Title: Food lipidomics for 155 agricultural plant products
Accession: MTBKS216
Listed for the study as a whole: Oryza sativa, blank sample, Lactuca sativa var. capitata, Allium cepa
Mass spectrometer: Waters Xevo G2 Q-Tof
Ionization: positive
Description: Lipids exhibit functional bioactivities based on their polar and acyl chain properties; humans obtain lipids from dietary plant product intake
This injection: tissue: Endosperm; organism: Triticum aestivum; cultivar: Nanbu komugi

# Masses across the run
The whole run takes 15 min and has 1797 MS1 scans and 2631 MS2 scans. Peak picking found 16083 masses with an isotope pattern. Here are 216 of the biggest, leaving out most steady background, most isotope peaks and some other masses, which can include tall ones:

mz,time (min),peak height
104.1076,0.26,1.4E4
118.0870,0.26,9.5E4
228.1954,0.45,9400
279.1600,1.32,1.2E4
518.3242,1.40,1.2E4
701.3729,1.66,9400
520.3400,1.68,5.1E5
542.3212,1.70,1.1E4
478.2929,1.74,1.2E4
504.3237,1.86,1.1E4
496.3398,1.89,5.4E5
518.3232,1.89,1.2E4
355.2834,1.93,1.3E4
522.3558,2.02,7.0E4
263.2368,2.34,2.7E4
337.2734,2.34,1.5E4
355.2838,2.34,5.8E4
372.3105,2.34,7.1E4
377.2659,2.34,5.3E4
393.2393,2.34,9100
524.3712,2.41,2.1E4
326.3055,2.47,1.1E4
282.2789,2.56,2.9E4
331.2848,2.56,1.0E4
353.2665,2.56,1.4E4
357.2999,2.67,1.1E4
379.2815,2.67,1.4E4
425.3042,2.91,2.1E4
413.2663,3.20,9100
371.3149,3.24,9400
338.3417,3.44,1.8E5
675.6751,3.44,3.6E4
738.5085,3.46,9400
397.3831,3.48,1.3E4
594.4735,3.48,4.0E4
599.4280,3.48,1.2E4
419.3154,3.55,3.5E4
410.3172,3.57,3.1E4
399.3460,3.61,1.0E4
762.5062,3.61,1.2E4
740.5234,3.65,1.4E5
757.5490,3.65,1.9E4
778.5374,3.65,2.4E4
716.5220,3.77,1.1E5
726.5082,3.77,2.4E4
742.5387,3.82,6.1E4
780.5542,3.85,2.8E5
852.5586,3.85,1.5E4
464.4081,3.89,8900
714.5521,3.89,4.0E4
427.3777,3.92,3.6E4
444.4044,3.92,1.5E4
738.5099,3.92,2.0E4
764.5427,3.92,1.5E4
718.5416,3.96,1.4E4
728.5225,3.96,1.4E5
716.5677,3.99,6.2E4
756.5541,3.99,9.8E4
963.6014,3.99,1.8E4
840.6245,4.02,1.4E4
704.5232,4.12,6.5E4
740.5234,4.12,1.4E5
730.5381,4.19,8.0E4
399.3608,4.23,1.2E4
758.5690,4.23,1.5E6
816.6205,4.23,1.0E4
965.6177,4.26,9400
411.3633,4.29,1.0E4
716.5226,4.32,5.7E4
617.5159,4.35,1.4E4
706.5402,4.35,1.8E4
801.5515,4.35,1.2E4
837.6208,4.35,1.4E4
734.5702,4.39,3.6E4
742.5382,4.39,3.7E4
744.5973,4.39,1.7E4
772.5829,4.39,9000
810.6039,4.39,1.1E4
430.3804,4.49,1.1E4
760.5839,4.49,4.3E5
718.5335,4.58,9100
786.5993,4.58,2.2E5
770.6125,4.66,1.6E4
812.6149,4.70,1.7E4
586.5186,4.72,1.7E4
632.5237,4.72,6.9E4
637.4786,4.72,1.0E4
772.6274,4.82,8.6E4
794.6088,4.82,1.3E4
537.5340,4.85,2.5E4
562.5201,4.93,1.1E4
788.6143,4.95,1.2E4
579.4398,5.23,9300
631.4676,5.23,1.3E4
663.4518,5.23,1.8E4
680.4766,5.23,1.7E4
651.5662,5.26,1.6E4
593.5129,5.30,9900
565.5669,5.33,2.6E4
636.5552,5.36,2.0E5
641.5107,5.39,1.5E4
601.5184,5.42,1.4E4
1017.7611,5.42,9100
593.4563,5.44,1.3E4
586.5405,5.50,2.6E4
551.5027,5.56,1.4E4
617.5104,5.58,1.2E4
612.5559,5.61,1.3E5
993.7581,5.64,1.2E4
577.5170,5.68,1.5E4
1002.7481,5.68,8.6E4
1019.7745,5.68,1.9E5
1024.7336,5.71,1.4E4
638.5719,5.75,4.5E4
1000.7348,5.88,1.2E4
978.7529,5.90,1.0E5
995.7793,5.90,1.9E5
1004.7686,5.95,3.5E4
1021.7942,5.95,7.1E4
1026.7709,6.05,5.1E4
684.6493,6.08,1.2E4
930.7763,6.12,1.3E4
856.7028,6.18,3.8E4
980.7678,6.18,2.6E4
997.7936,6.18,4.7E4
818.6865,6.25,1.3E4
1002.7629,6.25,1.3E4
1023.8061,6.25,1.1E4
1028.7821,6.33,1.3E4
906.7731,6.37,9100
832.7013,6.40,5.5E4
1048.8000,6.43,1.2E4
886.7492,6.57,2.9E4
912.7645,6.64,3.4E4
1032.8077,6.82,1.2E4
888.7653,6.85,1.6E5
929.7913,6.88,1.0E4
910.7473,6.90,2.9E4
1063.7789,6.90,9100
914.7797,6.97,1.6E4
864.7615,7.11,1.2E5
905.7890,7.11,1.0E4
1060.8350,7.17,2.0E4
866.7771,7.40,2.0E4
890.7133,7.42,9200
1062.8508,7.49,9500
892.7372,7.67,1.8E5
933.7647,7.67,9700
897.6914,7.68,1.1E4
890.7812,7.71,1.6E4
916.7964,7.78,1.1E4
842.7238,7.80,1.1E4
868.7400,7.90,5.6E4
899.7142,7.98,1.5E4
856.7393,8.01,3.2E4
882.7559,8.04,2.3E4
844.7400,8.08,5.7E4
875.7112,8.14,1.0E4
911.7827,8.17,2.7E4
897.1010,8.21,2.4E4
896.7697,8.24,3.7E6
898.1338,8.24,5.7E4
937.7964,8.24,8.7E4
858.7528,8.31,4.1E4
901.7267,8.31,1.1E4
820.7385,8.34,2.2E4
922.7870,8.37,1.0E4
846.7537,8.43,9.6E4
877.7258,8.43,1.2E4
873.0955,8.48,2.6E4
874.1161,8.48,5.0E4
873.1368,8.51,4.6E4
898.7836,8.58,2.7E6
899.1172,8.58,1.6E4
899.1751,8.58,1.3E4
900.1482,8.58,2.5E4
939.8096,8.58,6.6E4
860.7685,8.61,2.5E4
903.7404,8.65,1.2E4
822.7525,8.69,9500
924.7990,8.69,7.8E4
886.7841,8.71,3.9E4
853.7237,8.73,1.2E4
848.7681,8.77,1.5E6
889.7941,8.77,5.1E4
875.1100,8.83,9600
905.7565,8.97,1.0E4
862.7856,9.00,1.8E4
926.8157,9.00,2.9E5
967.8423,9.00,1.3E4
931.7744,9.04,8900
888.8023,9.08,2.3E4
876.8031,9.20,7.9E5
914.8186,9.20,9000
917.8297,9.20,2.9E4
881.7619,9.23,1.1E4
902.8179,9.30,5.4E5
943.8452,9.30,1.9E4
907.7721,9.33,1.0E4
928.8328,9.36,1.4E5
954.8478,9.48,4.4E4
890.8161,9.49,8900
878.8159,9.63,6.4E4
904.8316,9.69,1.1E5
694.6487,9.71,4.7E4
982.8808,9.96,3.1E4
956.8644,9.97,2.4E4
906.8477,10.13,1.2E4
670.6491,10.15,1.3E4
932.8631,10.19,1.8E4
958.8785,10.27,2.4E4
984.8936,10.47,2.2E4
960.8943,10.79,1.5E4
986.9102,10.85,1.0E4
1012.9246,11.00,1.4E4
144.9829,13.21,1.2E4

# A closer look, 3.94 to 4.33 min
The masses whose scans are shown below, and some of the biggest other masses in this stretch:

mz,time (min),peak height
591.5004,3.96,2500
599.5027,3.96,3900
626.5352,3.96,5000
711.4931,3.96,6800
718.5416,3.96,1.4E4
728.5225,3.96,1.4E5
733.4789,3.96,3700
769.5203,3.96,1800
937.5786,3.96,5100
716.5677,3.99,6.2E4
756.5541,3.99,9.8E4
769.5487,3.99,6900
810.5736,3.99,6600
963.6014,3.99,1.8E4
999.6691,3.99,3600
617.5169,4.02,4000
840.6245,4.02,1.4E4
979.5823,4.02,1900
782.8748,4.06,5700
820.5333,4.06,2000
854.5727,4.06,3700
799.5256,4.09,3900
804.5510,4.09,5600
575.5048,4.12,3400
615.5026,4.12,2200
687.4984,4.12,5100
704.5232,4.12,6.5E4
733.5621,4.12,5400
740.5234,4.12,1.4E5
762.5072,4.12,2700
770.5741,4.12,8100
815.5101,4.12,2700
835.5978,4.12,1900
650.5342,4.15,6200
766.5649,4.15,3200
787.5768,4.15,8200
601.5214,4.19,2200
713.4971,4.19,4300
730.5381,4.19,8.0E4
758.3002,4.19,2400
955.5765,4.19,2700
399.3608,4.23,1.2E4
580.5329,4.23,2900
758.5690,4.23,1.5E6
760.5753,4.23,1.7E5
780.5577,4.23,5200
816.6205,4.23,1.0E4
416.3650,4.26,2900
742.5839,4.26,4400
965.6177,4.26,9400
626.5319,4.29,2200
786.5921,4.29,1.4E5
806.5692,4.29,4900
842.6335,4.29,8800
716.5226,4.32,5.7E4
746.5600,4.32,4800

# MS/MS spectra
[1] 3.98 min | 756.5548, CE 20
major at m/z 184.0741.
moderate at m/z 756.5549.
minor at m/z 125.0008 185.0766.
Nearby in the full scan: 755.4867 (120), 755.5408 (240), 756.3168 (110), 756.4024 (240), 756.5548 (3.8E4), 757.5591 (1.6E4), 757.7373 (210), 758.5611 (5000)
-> C42H79NO8P+; most likely C42H78NO8P as [M+H]+. No structure assigned. Confidence 0.98.

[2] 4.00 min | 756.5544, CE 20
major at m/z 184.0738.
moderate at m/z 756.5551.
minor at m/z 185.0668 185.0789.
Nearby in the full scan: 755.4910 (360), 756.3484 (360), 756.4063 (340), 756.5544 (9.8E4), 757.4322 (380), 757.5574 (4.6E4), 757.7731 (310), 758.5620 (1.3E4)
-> C42H79NO8P+; most likely C42H78NO8P as [M+H]+. No structure assigned. Confidence 0.95. Class: Glycerophospholipids.
Fragment ions: 756.5551 C42H79NO8P+ precursor; 184.0738 C5H15NO4P+

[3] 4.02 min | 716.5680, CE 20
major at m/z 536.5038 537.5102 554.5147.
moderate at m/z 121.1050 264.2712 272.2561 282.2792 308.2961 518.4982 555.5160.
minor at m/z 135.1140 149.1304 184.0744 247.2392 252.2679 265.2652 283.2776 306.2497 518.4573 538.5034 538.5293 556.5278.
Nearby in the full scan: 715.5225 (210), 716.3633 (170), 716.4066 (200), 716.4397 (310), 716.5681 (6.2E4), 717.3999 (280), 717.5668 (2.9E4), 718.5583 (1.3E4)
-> C40H78NO9+; most likely C40H77NO9 as [M+H]+. No structure assigned. Confidence 0.98. Class: Sphingolipids.
Fragment ions: 554.5147 C34H68NO4+; 536.5038 C34H66NO3+; 308.2961 C20H38NO+; 282.2792 C18H36NO+; 272.2561 C16H34NO2+

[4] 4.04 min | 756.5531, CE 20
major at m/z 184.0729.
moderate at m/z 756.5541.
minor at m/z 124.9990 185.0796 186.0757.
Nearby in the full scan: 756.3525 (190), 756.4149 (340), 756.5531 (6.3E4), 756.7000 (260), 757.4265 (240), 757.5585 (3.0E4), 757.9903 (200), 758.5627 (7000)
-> C42H79NO8P+; most likely C42H78NO8P as [M+H]+. No structure assigned. Confidence 0.98. Class: Glycerophospholipids.
Fragment ions: 756.5541 C42H79NO8P+ precursor; 184.0729 C5H15NO4P+

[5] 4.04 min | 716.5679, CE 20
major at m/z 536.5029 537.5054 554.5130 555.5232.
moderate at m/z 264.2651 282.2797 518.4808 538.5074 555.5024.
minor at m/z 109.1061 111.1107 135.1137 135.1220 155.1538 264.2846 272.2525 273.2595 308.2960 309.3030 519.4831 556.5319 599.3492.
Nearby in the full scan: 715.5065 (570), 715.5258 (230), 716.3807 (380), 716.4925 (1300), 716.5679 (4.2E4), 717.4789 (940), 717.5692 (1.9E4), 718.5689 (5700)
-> C40H78NO9+; most likely C40H77NO9 as [M+H]+. No structure assigned. Confidence 0.95. Class: Sphingolipids.
Fragment ions: 556.5319 C34H70NO4+; 554.5130 C34H68NO4+; 536.5029 C34H66NO3+; 518.4808 C30H64NO5+; 282.2797 C18H36NO+

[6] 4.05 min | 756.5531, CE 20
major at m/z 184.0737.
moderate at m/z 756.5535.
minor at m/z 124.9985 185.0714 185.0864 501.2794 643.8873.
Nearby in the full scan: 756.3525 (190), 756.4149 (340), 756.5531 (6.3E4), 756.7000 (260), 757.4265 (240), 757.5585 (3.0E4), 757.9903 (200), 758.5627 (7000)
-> PC 34:3, C42H78NO8P, [M+H]+; phosphatidylcholine by its class-specific fragments.
Fragment ions: 756.5535 C42H79NO8P+ precursor; 184.0737 C5H15NO4P+

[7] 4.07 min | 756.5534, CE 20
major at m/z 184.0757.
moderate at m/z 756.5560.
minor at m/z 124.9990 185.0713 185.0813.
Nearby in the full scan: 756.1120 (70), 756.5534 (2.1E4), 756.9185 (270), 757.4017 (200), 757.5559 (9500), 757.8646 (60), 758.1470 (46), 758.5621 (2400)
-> C42H79NO8P+; most likely C42H78NO8P as [M+H]+. No structure assigned. Confidence 0.98. Class: Glycerophospholipids.
Fragment ions: 756.5560 C42H79NO8P+ precursor; 184.0757 C12H10NO+

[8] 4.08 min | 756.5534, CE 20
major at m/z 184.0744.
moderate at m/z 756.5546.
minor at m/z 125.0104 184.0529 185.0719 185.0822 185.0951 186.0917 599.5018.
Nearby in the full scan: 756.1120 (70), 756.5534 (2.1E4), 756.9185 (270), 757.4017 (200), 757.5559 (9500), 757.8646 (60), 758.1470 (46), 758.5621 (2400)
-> PC 34:3, C42H78NO8P, [M+H]+; phosphatidylcholine by its class-specific fragments. Sum composition; the individual chains are not resolved.

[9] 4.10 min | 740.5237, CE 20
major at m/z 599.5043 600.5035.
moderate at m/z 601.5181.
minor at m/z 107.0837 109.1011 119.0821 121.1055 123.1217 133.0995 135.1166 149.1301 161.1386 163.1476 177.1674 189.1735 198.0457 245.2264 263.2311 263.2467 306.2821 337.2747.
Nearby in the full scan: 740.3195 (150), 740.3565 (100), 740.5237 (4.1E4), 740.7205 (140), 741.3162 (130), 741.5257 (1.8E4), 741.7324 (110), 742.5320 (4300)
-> Level 3: PE 36:4 | C41H74NO8P | [M+H]+.
Fragment ions: 601.5181 C39H69O4+; 599.5043 C39H67O4+

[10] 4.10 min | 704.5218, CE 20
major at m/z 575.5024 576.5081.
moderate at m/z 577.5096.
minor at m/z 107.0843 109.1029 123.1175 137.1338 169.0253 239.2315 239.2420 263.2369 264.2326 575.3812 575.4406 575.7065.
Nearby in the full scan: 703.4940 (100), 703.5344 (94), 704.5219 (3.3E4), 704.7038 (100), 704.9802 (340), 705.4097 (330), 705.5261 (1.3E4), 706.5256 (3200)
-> Ion formula C38H75NO8P+; adduct and structure open. Confidence 0.99.
Fragment ions: 575.5024 C37H67O4+; 169.0253 C4H10O5P+

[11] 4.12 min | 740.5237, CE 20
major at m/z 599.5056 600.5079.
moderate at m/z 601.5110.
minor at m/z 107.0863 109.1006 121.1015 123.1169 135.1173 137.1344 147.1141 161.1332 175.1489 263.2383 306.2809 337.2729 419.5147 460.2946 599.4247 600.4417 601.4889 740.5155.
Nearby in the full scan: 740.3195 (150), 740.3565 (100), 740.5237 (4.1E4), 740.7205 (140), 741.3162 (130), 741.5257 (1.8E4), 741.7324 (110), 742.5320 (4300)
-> Fragments are those of a phosphatidylethanolamine. Mass fits PE 36:4, C41H74NO8P, as [M+H]+.
Fragment ions: 740.5155 C41H75NO8P+ precursor; 599.5056 C39H67O4+

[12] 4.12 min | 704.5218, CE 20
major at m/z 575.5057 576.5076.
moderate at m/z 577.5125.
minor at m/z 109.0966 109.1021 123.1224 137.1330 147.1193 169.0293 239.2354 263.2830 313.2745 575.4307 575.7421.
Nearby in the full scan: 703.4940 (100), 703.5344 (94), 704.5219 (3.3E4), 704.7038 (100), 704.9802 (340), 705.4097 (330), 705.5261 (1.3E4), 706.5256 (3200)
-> Ion formula C38H75NO8P+; adduct and structure open. Confidence 0.99. Class: Glycerophospholipids.
Fragment ions: 575.5057 C37H67O4+

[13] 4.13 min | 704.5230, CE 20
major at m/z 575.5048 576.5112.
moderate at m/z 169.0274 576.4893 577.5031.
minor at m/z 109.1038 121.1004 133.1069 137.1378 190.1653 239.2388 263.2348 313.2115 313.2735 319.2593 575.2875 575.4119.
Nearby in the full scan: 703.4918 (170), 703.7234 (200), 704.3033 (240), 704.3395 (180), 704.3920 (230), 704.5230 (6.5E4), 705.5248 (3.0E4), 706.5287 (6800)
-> Ion formula C38H75NO8P+; adduct and structure open. Confidence 0.99. Class: Glycerophospholipids.
Fragment ions: 575.5048 C37H67O4+

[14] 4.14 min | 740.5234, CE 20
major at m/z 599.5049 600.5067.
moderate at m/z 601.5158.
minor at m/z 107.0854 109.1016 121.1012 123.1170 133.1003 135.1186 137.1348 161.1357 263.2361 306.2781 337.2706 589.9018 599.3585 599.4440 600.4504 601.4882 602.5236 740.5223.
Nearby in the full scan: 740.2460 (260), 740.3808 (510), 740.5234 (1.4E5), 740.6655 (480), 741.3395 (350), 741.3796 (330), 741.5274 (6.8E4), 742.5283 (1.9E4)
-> Lipid: PE 36:4 (C41H74NO8P, [M+H]+).
Fragment ions: 740.5223 C41H75NO8P+ precursor; 599.5049 C39H67O4+; 263.2361 C18H31O+

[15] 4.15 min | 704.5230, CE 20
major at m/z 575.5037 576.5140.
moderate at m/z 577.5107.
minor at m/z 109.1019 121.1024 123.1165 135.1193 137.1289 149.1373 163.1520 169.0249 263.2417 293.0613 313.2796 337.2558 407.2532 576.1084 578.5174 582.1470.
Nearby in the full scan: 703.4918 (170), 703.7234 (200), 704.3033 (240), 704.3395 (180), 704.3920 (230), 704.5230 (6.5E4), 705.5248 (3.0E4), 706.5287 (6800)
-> Ion formula C38H75NO8P+; adduct and structure open. Confidence 0.99. Class: Glycerophospholipids.
Fragment ions: 576.5140 C33H71NO4P+; 575.5037 C37H67O4+

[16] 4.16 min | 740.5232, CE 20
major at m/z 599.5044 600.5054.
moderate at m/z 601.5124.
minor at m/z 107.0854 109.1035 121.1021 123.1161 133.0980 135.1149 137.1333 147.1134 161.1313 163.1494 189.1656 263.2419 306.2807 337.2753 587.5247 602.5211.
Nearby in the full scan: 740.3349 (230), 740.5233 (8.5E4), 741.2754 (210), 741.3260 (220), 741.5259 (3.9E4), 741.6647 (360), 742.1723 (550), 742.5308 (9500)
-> Fragments are those of a phosphatidylethanolamine. Mass fits PE 36:4, C41H74NO8P, as [M+H]+. Sum composition; the individual chains are not resolved.
Fragment ions: 599.5044 C39H67O4+

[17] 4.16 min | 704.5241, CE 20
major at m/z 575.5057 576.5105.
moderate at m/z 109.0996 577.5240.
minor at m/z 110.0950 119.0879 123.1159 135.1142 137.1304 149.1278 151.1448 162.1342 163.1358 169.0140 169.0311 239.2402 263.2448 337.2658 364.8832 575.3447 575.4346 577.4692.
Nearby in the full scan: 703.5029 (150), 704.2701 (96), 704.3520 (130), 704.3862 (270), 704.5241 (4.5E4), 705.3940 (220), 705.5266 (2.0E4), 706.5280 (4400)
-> Ion formula C38H75NO8P+; adduct and structure open. Confidence 0.99. Class: Glycerophospholipids.
Fragment ions: 577.5240 C37H69O4+; 575.5057 C37H67O4+

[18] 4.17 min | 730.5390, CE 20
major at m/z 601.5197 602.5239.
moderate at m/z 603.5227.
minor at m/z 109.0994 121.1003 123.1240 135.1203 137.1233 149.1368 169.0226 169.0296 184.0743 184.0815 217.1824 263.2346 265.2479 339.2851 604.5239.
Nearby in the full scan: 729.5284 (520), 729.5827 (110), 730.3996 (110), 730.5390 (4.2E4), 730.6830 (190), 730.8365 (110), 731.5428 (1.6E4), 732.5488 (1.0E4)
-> Ion formula C40H77NO8P+; adduct and structure open. Confidence 0.90.
Fragment ions: 602.5239 C35H73NO4P+; 601.5197 C39H69O4+

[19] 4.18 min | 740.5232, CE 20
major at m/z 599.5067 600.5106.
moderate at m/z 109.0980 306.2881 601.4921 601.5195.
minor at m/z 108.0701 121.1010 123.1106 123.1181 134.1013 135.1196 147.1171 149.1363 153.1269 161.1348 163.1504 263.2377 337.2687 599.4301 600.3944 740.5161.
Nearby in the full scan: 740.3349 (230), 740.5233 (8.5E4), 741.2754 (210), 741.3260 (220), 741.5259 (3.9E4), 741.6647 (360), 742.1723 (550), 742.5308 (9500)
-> PE 36:4, C41H74NO8P, [M+H]+; phosphatidylethanolamine by its class-specific fragments.
Fragment ions: 740.5161 C41H75NO8P+ precursor; 601.5195 C39H69O4+; 599.5067 C39H67O4+

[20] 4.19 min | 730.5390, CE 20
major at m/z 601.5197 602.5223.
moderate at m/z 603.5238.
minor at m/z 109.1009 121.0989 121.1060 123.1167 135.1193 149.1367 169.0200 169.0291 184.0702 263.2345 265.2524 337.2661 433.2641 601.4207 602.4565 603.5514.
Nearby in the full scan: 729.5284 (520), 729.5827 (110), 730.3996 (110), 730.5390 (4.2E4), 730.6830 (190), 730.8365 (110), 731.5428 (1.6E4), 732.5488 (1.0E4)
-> Ion formula C40H77NO8P+; adduct and structure open. Confidence 0.90. Class: Glycerophospholipids.
Fragment ions: 601.5197 C39H69O4+; 109.1009 C8H13+

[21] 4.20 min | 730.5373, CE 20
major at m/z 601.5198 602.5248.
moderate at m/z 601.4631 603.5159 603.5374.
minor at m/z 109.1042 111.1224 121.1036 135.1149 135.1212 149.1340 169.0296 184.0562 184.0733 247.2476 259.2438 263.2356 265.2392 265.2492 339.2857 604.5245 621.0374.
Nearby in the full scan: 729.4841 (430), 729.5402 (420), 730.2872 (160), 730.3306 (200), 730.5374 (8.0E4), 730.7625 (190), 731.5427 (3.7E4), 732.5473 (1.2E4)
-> Ion formula C40H77NO8P+; adduct and structure open. Confidence 0.90. Class: Glycerophospholipids.
Fragment ions: 603.5374 C39H71O4+; 601.5198 C39H69O4+

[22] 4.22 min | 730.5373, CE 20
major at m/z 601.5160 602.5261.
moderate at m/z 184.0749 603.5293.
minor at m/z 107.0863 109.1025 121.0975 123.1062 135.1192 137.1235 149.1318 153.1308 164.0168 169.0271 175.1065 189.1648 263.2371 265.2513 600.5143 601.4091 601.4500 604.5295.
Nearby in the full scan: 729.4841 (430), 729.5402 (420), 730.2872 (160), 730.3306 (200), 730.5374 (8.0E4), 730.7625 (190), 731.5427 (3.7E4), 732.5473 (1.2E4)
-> Ion formula C40H77NO8P+; adduct and structure open. Confidence 0.90. Class: Glycerophospholipids.
Fragment ions: 602.5261 C35H73NO4P+

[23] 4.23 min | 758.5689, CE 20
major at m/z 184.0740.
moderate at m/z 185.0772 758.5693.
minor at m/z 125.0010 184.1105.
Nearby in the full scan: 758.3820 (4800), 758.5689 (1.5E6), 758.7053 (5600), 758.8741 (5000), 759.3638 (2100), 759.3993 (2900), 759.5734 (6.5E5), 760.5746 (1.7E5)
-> Tentatively the lipid PC 34:2 (C42H80NO8P, [M+H]+). Confidence 0.54.
Fragment ions: 758.5693 C42H81NO8P+ precursor; 184.0740 C5H15NO4P+

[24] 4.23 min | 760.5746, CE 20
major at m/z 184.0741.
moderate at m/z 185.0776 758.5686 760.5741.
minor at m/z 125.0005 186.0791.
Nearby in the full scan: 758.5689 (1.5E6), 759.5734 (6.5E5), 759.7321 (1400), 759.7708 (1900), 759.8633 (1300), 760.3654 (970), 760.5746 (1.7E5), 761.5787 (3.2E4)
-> Likely the lipid PC 34:2 (C42H80NO8P, [M+H]+). What was isolated is the M+2 isotope of that ion. Confidence 0.77.

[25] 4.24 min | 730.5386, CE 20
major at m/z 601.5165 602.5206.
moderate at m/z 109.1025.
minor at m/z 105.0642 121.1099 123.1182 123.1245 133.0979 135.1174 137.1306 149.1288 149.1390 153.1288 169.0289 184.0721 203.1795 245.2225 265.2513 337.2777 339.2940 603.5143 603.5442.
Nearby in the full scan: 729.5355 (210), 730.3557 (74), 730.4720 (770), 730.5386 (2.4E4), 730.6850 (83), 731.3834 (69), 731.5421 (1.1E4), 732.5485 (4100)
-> Ion formula C40H77NO8P+; adduct and structure open. Confidence 0.90. Class: Glycerophospholipids.
Fragment ions: 601.5165 C39H69O4+; 109.1025 C8H13+

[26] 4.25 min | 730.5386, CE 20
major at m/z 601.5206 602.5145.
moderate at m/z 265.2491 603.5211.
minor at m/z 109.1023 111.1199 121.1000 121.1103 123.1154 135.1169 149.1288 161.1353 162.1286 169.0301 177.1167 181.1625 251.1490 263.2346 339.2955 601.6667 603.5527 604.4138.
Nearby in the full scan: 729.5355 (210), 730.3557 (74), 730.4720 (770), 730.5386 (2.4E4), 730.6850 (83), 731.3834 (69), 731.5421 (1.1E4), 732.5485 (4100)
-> Ion formula C40H77NO8P+; adduct and structure open. Confidence 0.90. Class: Glycerophospholipids.
Fragment ions: 602.5145 C38H68NO4+; 601.5206 C39H69O4+; 162.1286 C11H16N+

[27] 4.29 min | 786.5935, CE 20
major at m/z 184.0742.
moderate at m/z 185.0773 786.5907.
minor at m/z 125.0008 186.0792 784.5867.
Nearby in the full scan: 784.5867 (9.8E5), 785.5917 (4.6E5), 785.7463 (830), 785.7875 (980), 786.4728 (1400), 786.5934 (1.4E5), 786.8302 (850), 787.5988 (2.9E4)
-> Tentative composition C44H85NO8P+. This scan alone may not settle the call. Confidence 0.81.

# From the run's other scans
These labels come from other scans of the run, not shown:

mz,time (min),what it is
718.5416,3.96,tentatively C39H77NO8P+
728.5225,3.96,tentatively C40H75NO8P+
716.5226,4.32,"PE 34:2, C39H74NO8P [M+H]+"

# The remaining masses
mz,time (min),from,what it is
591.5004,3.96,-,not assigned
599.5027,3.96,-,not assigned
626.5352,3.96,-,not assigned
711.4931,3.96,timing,probably [M+H]+ of the molecule that gives 728.5225 (tentatively C40H71O8P)
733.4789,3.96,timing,probably [M+Na]+ of the molecule that gives 728.5225 (tentatively C40H71O8P)
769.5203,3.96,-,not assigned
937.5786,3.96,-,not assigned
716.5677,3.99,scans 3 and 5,probably C40H77NO9 [M+H]+
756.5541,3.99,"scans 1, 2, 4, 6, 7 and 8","PC 34:3, C42H78NO8P [M+H]+"
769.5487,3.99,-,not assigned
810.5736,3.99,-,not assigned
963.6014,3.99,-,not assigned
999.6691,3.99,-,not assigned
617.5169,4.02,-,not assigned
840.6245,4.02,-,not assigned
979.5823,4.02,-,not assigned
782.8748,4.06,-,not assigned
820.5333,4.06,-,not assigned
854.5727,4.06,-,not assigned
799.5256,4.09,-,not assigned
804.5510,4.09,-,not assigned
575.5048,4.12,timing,probably an in-source fragment of the molecule that gives 704.5232 (C38H75NO8P+)
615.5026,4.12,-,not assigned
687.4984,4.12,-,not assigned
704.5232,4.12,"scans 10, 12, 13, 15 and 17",C38H75NO8P+
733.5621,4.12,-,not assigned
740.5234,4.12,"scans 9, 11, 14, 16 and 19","PE 36:4, C41H74NO8P [M+H]+"
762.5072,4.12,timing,probably [M+Na]+ of the molecule that gives 740.5234 (PE 36:4)
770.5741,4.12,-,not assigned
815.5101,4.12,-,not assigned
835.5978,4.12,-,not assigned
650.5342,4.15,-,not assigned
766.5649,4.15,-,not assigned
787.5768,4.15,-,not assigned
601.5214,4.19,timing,probably an in-source fragment of the molecule that gives 730.5381 (C40H77NO8P+)
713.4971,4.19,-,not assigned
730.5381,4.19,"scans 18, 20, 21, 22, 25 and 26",C40H77NO8P+
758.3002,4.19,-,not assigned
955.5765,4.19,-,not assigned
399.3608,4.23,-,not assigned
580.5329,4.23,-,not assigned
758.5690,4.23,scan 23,"tentatively PC 34:2, C42H80NO8P [M+H]+"
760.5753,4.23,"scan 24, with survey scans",probably an isotope peak of 758.5690
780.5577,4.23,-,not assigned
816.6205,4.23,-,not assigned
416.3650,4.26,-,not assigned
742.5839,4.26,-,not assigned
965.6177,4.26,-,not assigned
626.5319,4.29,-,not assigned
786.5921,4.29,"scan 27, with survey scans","probably an isotope peak of 784.5857, and not the ion that its scan alone suggests"
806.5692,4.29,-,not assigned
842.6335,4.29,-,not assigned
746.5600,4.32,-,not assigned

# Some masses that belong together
- At 3.96 min, 3 masses probably come from one molecule, C40H71O8P: 728.5225 [M+NH4]+, 711.4931 [M+H]+ and 733.4789 [M+Na]+.
- At 4.12 min, 2 masses probably come from one molecule, PE 36:4 (C41H74NO8P): 740.5234 [M+H]+ and 762.5072 [M+Na]+.